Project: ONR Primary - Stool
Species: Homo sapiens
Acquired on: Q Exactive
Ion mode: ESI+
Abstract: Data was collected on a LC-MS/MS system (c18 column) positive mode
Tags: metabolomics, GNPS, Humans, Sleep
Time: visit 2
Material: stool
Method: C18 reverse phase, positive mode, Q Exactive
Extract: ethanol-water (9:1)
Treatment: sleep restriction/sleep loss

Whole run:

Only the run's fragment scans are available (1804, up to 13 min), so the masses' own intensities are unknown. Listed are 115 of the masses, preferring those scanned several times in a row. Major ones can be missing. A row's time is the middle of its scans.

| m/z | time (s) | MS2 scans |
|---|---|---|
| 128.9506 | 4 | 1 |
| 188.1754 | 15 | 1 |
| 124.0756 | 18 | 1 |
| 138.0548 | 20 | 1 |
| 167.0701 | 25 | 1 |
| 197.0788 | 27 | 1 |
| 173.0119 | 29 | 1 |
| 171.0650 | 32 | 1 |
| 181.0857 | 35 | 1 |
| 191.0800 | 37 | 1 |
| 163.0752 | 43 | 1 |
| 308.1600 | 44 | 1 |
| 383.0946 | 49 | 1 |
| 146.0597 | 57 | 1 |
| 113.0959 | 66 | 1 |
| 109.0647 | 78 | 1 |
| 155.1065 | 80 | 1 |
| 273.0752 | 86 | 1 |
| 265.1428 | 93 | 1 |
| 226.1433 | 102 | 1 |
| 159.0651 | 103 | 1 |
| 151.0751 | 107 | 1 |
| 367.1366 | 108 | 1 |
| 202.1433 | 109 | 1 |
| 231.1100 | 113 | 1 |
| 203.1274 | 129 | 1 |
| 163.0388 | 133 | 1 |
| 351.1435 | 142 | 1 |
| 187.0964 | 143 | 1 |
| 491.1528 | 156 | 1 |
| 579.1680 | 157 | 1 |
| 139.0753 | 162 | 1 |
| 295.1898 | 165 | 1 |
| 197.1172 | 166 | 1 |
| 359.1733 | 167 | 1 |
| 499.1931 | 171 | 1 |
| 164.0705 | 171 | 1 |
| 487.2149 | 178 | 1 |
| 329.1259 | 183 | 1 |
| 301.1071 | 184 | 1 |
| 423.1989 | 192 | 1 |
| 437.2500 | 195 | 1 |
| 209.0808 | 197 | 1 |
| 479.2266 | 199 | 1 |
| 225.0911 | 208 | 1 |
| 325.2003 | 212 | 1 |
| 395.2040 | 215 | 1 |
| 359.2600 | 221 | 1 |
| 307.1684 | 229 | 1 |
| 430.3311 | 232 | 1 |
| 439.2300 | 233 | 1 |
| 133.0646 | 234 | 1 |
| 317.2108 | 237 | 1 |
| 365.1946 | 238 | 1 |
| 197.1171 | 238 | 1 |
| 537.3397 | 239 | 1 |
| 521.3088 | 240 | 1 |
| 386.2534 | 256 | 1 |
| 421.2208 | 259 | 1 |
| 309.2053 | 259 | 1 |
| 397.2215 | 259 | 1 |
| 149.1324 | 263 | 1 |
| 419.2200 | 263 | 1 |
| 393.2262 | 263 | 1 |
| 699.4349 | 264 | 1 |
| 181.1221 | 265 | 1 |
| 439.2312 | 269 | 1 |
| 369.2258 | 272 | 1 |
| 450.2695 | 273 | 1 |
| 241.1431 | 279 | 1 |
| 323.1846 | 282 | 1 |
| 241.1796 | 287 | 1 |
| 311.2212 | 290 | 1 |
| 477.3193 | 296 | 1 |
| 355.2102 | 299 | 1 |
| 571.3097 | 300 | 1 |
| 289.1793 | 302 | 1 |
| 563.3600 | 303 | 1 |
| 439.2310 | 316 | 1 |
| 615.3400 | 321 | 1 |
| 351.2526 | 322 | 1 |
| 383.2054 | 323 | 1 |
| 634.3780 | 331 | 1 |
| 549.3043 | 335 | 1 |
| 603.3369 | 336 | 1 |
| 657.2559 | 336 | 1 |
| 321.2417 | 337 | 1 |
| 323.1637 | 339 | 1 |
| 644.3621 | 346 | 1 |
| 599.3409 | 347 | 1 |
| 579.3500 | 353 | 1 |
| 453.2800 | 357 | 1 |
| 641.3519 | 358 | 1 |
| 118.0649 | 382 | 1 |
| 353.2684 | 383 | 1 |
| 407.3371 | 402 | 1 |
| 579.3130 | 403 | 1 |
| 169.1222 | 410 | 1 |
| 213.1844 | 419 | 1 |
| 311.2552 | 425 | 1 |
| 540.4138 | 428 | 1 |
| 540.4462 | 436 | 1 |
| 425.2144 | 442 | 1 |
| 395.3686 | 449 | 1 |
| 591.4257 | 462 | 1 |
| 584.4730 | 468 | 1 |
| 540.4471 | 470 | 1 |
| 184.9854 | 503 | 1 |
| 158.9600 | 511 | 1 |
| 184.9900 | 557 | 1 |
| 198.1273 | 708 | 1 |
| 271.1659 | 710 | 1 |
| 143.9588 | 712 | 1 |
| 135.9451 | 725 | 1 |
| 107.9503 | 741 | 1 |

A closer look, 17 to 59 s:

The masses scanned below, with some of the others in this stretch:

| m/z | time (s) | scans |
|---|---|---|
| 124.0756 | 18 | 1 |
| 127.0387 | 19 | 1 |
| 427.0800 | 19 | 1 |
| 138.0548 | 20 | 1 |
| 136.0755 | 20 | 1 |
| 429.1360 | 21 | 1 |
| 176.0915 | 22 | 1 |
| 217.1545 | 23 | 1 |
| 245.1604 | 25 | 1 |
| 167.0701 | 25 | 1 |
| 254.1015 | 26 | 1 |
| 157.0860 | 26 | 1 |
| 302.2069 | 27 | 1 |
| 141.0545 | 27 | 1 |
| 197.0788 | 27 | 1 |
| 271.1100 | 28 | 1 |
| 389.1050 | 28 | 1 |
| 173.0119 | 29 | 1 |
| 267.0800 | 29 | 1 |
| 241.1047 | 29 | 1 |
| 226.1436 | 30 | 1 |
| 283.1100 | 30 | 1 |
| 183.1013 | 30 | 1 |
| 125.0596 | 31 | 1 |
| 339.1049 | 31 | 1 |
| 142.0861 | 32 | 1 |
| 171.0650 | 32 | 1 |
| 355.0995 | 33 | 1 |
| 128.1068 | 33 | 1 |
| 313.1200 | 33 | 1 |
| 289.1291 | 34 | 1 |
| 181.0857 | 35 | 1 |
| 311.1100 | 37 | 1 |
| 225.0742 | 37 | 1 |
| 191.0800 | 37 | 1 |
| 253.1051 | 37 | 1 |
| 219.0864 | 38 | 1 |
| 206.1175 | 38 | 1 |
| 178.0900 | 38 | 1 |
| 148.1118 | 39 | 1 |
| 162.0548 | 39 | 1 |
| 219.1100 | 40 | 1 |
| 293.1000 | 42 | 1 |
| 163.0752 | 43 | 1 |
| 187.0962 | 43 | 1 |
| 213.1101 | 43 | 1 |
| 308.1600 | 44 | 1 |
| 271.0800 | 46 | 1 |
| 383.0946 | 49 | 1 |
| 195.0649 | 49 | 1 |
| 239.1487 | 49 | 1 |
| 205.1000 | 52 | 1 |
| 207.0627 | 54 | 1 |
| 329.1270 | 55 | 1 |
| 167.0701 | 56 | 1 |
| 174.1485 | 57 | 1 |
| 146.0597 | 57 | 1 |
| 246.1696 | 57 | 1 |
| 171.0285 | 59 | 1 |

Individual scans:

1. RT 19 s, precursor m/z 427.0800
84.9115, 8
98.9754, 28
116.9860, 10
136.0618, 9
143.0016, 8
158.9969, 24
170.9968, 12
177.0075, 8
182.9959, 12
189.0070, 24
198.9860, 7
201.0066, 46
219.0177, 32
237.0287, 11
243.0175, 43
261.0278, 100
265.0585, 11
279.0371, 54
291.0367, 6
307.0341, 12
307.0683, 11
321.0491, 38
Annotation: Low-mass fragments fit 136.0618 C5H6N5+. No confident formula. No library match.

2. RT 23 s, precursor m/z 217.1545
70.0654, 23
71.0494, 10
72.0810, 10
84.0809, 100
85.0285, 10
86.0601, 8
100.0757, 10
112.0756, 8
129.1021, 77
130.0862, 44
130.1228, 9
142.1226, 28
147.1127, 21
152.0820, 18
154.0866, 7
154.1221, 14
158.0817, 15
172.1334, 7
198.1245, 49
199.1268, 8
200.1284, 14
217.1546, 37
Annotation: Tentatively Lys-C4:0, CCCC(=O)NC(CCCCN)C(=O)O (C10H20N2O3, [M+H]+). Confidence 0.54. Class: Carboxylic acids and derivatives.
Fragment ions: 70.0654 C4H8N+; 71.0494 C4H7O+; 72.0810 C4H10N+; 84.0809 C5H10N+; 85.0285 C4H5O2+; 86.0601 C4H8NO+; 100.0757 C5H10NO+; 112.0756 C6H10NO+; 129.1021 C6H13N2O+; 130.0862 C6H12NO2+; 130.1228 C7H16NO+; 142.1226 C8H16NO+; 147.1127 C6H15N2O2+; 154.0866 C8H12NO2+; 154.1221 C9H16NO+; 158.0817 C7H12NO3+; 172.1334 C9H18NO2+; 217.1546 C10H21N2O3+ precursor
Possible structures for C10H20N2O3 [M+H]+ (probability): 54% Lys-C4:0, CCCC(=O)NC(CCCCN)C(=O)O; 4% C4:0 N-Acyl Lysine, CCCC(=O)NCCCCC(N)C(=O)O; 42% something else

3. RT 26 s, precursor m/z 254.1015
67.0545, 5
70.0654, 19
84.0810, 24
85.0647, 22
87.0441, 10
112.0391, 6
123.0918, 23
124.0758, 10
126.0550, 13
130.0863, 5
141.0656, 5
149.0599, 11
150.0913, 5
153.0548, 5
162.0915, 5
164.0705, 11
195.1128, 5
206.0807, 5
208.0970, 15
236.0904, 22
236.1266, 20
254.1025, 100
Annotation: The ion is C12H16NO5+. A better scan would help confirm this. Confidence 0.95.
Fragment ions: 67.0545 C5H7+; 70.0654 C4H8N+; 84.0810 C5H10N+; 85.0647 C5H9O+; 87.0441 C4H7O2+; 112.0391 C5H6NO2+; 124.0758 C7H10NO+; 126.0550 C6H8NO2+; 130.0863 C6H12NO2+; 149.0599 C9H9O2+; 150.0913 C9H12NO+; 153.0548 C8H9O3+; 162.0915 C10H12NO+; 164.0705 C9H10NO2+; 206.0807 C11H12NO3+; 208.0970 C11H14NO3+; 254.1025 C12H16NO5+ precursor

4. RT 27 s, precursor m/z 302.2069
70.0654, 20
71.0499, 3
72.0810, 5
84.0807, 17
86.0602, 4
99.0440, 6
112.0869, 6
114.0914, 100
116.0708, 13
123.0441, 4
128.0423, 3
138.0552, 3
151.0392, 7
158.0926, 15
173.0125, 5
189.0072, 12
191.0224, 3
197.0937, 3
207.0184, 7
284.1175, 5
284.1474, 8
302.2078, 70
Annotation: Tentative composition C14H28N3O4+. Confidence 0.61.
Fragment ions: 70.0654 C4H8N+; 72.0810 C4H10N+; 84.0807 C5H10N+; 86.0602 C4H8NO+; 99.0440 C5H7O2+; 112.0869 C5H10N3+; 114.0914 C6H12NO+; 116.0708 C5H10NO2+; 151.0392 C8H7O3+; 158.0926 C6H12N3O2+; 302.2078 C14H28N3O4+ precursor

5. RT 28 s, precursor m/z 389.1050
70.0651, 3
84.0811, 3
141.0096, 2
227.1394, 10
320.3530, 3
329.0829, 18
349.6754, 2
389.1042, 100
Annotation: Low-mass fragments fit 84.0811 C5H10N+, 70.0651 C4H8N+. No confident formula. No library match.

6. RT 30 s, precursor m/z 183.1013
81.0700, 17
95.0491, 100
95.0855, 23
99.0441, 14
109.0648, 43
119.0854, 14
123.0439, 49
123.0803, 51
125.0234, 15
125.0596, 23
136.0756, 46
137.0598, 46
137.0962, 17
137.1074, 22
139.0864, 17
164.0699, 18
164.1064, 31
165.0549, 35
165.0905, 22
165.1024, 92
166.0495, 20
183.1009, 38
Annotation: Ion C10H15O3+, likely [M+H]+ of C10H14O3; structure open. Confidence 0.77.
Fragment ions: 81.0700 C6H9+; 95.0491 C6H7O+; 95.0855 C7H11+; 99.0441 C5H7O2+; 109.0648 C7H9O+; 119.0854 C9H11+; 123.0439 C7H7O2+; 125.0234 C6H5O3+; 125.0596 C7H9O2+; 137.0598 C8H9O2+; 137.0962 C9H13O+; 165.0905 C10H13O2+; 183.1009 C10H15O3+ precursor
Possible structures for C10H14O3 [M+H]+ (probability): 7% Ramulosin, CC1CC2CCCC(O)=C2C(=O)O1; 5% 7-deoxyloganetic aldehyde, CC1CCC2C(C=O)=COC(O)C12; 3% Phomopone A, CC1CCC2=C(CCC(O)C2=O)O1; 85% something else

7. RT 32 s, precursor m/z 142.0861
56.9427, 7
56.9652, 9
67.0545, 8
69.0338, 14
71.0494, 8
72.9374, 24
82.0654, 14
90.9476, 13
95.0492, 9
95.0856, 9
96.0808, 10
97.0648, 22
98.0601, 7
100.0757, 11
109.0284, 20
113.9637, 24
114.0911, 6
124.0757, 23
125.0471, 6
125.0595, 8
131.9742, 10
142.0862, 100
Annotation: The ion is C7H12NO2+. Confidence 0.99.
Fragment ions: 67.0545 C5H7+; 69.0338 C4H5O+; 71.0494 C4H7O+; 82.0654 C5H8N+; 95.0492 C6H7O+; 96.0808 C6H10N+; 97.0648 C6H9O+; 98.0601 C5H8NO+; 100.0757 C5H10NO+; 114.0911 C6H12NO+; 124.0757 C7H10NO+; 125.0595 C7H9O2+; 142.0862 C7H12NO2+ precursor

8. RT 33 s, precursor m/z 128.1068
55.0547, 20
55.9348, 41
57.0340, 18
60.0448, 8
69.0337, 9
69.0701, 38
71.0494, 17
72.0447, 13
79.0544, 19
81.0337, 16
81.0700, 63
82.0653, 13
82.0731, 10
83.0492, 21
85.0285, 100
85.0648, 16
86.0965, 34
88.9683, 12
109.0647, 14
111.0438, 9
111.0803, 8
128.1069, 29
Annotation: Ion C7H14NO+, likely [M+H]+ of C7H13NO; structure open. Confidence 0.81.
Fragment ions: 55.0547 C4H7+; 57.0340 C3H5O+; 60.0448 C2H6NO+; 69.0337 C4H5O+; 69.0701 C5H9+; 71.0494 C4H7O+; 72.0447 C3H6NO+; 79.0544 C6H7+; 81.0700 C6H9+; 82.0653 C5H8N+; 83.0492 C5H7O+; 85.0648 C5H9O+; 86.0965 C5H12N+; 111.0803 C7H11O+; 128.1069 C7H14NO+ precursor

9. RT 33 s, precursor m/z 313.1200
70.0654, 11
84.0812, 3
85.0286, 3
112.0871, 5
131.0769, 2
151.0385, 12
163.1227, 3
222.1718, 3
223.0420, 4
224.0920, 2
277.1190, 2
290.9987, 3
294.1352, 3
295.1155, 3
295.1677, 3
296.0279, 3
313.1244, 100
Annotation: Low-mass fragments fit 163.1227 C10H15N2+, 112.0871 C5H10N3+, 85.0286 C4H5O2+, 84.0812 C5H10N+, 70.0654 C4H8N+. No confident formula. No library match.

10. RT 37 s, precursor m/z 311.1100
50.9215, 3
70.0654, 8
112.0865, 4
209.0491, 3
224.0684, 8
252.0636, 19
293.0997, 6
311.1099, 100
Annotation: Neutral losses: H2O to 293.0997. Low-mass fragments fit 112.0865 C5H10N3+, 70.0654 C4H8N+. No confident formula. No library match.

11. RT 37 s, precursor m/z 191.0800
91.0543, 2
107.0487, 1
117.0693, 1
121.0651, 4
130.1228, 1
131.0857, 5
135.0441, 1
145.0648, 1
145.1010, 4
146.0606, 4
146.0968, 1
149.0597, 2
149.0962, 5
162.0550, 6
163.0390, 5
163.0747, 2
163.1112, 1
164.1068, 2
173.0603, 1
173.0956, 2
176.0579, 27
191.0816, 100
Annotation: Ion C10H11N2O2+, likely [M+H]+ of C10H10N2O2; structure open. Confidence 0.84.
Fragment ions: 91.0543 C7H7+; 107.0487 C7H7O+; 117.0693 C9H9+; 121.0651 C8H9O+; 135.0441 C8H7O2+; 146.0606 C9H8NO+; 149.0597 C9H9O2+; 162.0550 C9H8NO2+; 176.0579 C9H8N2O2+•; 191.0816 C10H11N2O2+ precursor

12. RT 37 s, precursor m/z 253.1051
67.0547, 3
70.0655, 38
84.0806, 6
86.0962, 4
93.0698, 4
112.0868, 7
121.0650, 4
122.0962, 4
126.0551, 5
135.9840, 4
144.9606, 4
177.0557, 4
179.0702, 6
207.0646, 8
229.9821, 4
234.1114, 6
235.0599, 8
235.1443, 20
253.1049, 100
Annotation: Neutral losses: C2H6O to 207.0646, C2H8NO4P to 112.0868. Low-mass fragments fit 122.0962 C8H12N+, 112.0868 C5H10N3+, 93.0698 C7H9+, 86.0962 C5H12N+, 84.0806 C5H10N+, 70.0655 C4H8N+. No confident formula. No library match.

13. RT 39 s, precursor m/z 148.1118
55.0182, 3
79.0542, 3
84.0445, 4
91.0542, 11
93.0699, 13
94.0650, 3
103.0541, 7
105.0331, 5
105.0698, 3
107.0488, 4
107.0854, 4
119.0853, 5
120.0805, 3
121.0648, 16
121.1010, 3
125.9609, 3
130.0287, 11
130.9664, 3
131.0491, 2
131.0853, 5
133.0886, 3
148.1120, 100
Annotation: Tentative composition C10H14N+. Confidence 0.86.
Fragment ions: 79.0542 C6H7+; 91.0542 C7H7+; 93.0699 C7H9+; 94.0650 C6H8N+; 103.0541 C8H7+; 105.0698 C8H9+; 107.0854 C8H11+; 119.0853 C9H11+; 120.0805 C8H10N+; 131.0853 C10H11+; 148.1120 C10H14N+ precursor

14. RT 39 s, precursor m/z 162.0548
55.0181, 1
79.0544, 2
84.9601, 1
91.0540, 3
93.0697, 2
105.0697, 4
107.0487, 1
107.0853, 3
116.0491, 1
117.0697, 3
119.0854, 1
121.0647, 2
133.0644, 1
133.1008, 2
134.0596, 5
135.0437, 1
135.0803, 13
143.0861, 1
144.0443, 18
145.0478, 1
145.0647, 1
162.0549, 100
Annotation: Ion C9H8NO2+, likely [M+H]+ of C9H7NO2; structure open.

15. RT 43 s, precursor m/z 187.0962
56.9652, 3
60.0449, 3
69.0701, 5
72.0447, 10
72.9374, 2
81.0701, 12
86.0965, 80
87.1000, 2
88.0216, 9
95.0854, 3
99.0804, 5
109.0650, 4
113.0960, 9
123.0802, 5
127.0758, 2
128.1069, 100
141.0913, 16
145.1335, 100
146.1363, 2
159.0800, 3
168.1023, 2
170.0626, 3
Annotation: Neutral losses: CH2O2 to 141.0913. Low-mass fragments fit 141.0913 C8H13O2+, 113.0960 C7H13O+, 99.0804 C6H11O+, 81.0701 C6H9+, 69.0701 C5H9+. No confident formula. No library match.

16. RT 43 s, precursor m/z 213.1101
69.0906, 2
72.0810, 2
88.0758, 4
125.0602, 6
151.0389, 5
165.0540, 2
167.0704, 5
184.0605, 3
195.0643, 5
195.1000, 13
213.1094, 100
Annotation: Neutral losses: H2O to 195.1000. Low-mass fragments fit 167.0704 C9H11O3+, 88.0758 C4H10NO+, 72.0810 C4H10N+. No confident formula. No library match.

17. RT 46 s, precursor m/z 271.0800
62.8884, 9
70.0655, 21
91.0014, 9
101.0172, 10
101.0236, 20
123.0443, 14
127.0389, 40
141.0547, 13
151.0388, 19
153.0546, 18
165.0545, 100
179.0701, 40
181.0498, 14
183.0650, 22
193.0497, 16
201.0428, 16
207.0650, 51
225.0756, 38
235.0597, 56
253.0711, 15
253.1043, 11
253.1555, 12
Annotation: Neutral losses: 2 H2O to 235.0597, CH2O2 to 225.0756, CH2O2 + H2O to 207.0650. Low-mass fragments fit 153.0546 C8H9O3+, 141.0547 C7H9O3+, 127.0389 C6H7O3+, 123.0443 C7H7O2+, 101.0236 C4H5O3+, 70.0655 C4H8N+. No confident formula. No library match.

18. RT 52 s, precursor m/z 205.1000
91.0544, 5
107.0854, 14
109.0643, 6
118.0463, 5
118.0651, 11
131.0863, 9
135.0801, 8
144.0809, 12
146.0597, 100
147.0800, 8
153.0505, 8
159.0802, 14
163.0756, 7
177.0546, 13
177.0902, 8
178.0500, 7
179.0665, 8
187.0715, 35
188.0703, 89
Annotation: Low-mass fragments fit 91.0544 C7H7+. No confident formula. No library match.

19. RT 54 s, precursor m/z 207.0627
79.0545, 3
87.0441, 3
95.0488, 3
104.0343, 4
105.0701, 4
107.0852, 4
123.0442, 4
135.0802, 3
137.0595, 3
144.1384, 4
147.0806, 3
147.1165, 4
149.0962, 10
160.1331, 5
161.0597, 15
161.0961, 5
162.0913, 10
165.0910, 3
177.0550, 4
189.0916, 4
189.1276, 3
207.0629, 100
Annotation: Low-mass fragments fit 123.0442 C7H7O2+, 107.0852 C8H11+, 105.0701 C8H9+, 104.0343 C3H6NO3+, 95.0488 C6H7O+, 87.0441 C4H7O2+, 79.0545 C6H7+. No confident formula. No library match.

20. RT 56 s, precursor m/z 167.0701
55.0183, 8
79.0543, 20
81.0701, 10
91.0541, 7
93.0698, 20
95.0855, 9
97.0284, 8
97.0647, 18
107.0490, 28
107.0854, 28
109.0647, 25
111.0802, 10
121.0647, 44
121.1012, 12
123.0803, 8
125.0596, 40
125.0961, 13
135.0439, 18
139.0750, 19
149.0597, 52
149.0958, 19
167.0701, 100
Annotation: The ion is C9H11O3+. Confidence 1.00.
Fragment ions: 55.0183 C3H3O+; 79.0543 C6H7+; 81.0701 C6H9+; 91.0541 C7H7+; 93.0698 C7H9+; 95.0855 C7H11+; 97.0284 C5H5O2+; 97.0647 C6H9O+; 107.0490 C7H7O+; 109.0647 C7H9O+; 111.0802 C7H11O+; 121.0647 C8H9O+; 125.0596 C7H9O2+; 135.0439 C8H7O2+; 139.0750 C8H11O2+; 149.0597 C9H9O2+; 167.0701 C9H11O3+ precursor

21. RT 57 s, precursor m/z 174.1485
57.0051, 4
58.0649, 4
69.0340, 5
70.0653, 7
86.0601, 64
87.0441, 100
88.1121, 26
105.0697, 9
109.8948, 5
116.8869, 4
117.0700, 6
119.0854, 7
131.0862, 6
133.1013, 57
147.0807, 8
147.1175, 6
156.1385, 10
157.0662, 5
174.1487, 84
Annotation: Ion C9H20NO2+, likely [M+H]+ of C9H19NO2; structure open. Confidence 0.94.
Fragment ions: 58.0649 C3H8N+; 69.0340 C4H5O+; 70.0653 C4H8N+; 86.0601 C4H8NO+; 87.0441 C4H7O2+; 88.1121 C5H14N+; 156.1385 C9H18NO+; 174.1487 C9H20NO2+ precursor
Possible structures for C9H19NO2 [M+H]+ (probability): 31% 4-(pentylamino)butanoic acid, CCCCCNCCCC(=O)O; 5% 4-(3-methylbutylamino)butanoic acid, CC(C)CCNCCCC(=O)O; 64% something else

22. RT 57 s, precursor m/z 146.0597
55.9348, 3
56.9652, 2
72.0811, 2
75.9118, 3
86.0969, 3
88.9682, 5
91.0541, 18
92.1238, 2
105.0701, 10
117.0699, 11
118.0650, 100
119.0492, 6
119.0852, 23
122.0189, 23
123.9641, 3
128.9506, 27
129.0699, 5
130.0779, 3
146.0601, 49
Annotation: The ion is C9H8NO+. Confidence 1.00.
Fragment ions: 91.0541 C7H7+; 118.0650 C8H8N+; 119.0492 C8H7O+; 146.0601 C9H8NO+ precursor

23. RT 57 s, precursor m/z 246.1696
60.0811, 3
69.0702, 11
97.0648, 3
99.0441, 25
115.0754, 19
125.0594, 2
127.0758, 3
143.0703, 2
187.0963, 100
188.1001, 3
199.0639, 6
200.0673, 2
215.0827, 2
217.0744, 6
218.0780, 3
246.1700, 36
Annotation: Tentative composition C12H24NO4+. Confidence 0.90. Class: Organonitrogen compounds.
Fragment ions: 69.0702 C5H9+; 99.0441 C5H7O2+; 115.0754 C6H11O2+; 187.0963 C9H15O4+; 246.1700 C12H24NO4+ precursor

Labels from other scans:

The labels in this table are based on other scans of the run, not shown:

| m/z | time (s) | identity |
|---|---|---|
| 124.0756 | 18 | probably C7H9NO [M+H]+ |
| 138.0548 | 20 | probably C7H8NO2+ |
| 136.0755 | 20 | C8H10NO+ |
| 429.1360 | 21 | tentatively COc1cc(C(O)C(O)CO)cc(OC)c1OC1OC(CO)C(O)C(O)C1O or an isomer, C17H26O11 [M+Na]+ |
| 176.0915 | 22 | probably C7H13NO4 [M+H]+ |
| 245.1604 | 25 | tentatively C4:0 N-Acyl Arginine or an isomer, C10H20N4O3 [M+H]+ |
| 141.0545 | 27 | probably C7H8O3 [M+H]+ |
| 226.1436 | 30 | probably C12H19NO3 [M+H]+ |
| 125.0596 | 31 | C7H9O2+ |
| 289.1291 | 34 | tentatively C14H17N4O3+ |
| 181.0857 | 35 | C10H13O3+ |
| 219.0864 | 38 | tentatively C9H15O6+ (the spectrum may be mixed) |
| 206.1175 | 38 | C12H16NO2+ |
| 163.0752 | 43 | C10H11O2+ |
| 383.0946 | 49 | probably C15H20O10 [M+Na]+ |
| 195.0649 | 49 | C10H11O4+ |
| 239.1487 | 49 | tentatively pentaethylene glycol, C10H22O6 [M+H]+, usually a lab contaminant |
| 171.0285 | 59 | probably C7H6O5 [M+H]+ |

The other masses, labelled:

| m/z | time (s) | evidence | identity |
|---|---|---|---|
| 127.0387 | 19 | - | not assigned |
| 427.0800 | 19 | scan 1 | not assigned |
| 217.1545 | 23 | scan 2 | tentatively Lys-C4:0, C10H20N2O3 [M+H]+ |
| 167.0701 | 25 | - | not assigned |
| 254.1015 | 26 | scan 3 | probably C12H16NO5+ |
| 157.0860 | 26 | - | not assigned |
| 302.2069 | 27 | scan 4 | tentatively C14H28N3O4+ |
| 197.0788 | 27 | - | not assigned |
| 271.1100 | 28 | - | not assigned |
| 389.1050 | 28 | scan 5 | not assigned |
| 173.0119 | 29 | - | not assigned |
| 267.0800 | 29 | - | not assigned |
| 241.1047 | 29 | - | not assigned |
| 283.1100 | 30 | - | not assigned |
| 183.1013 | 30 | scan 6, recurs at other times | probably C10H14O3 [M+H]+ (perhaps background, or a peak's tail) |
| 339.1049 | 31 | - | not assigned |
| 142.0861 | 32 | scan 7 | C7H12NO2+ |
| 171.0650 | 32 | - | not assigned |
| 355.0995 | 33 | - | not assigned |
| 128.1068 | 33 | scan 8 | probably C7H13NO [M+H]+ |
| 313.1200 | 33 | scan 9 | not assigned |
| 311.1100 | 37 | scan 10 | not assigned |
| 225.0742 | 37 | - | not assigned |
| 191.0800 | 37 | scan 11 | probably C10H10N2O2 [M+H]+ |
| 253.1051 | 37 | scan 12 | not assigned |
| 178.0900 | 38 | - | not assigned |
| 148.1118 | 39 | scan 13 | tentatively C10H14N+ |
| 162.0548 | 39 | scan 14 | probably C9H7NO2 [M+H]+ |
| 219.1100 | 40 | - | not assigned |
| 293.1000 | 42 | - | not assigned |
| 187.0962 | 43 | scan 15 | not assigned |
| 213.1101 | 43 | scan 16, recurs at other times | not assigned (perhaps background, or a peak's tail) |
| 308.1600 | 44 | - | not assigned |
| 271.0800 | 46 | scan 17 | not assigned |
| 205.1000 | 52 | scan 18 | not assigned |
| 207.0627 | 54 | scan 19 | not assigned |
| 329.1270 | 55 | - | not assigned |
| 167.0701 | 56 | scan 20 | C9H11O3+ |
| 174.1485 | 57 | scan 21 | probably C9H19NO2 [M+H]+ |
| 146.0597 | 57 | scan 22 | C9H8NO+ |
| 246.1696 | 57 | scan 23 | tentatively C12H24NO4+ |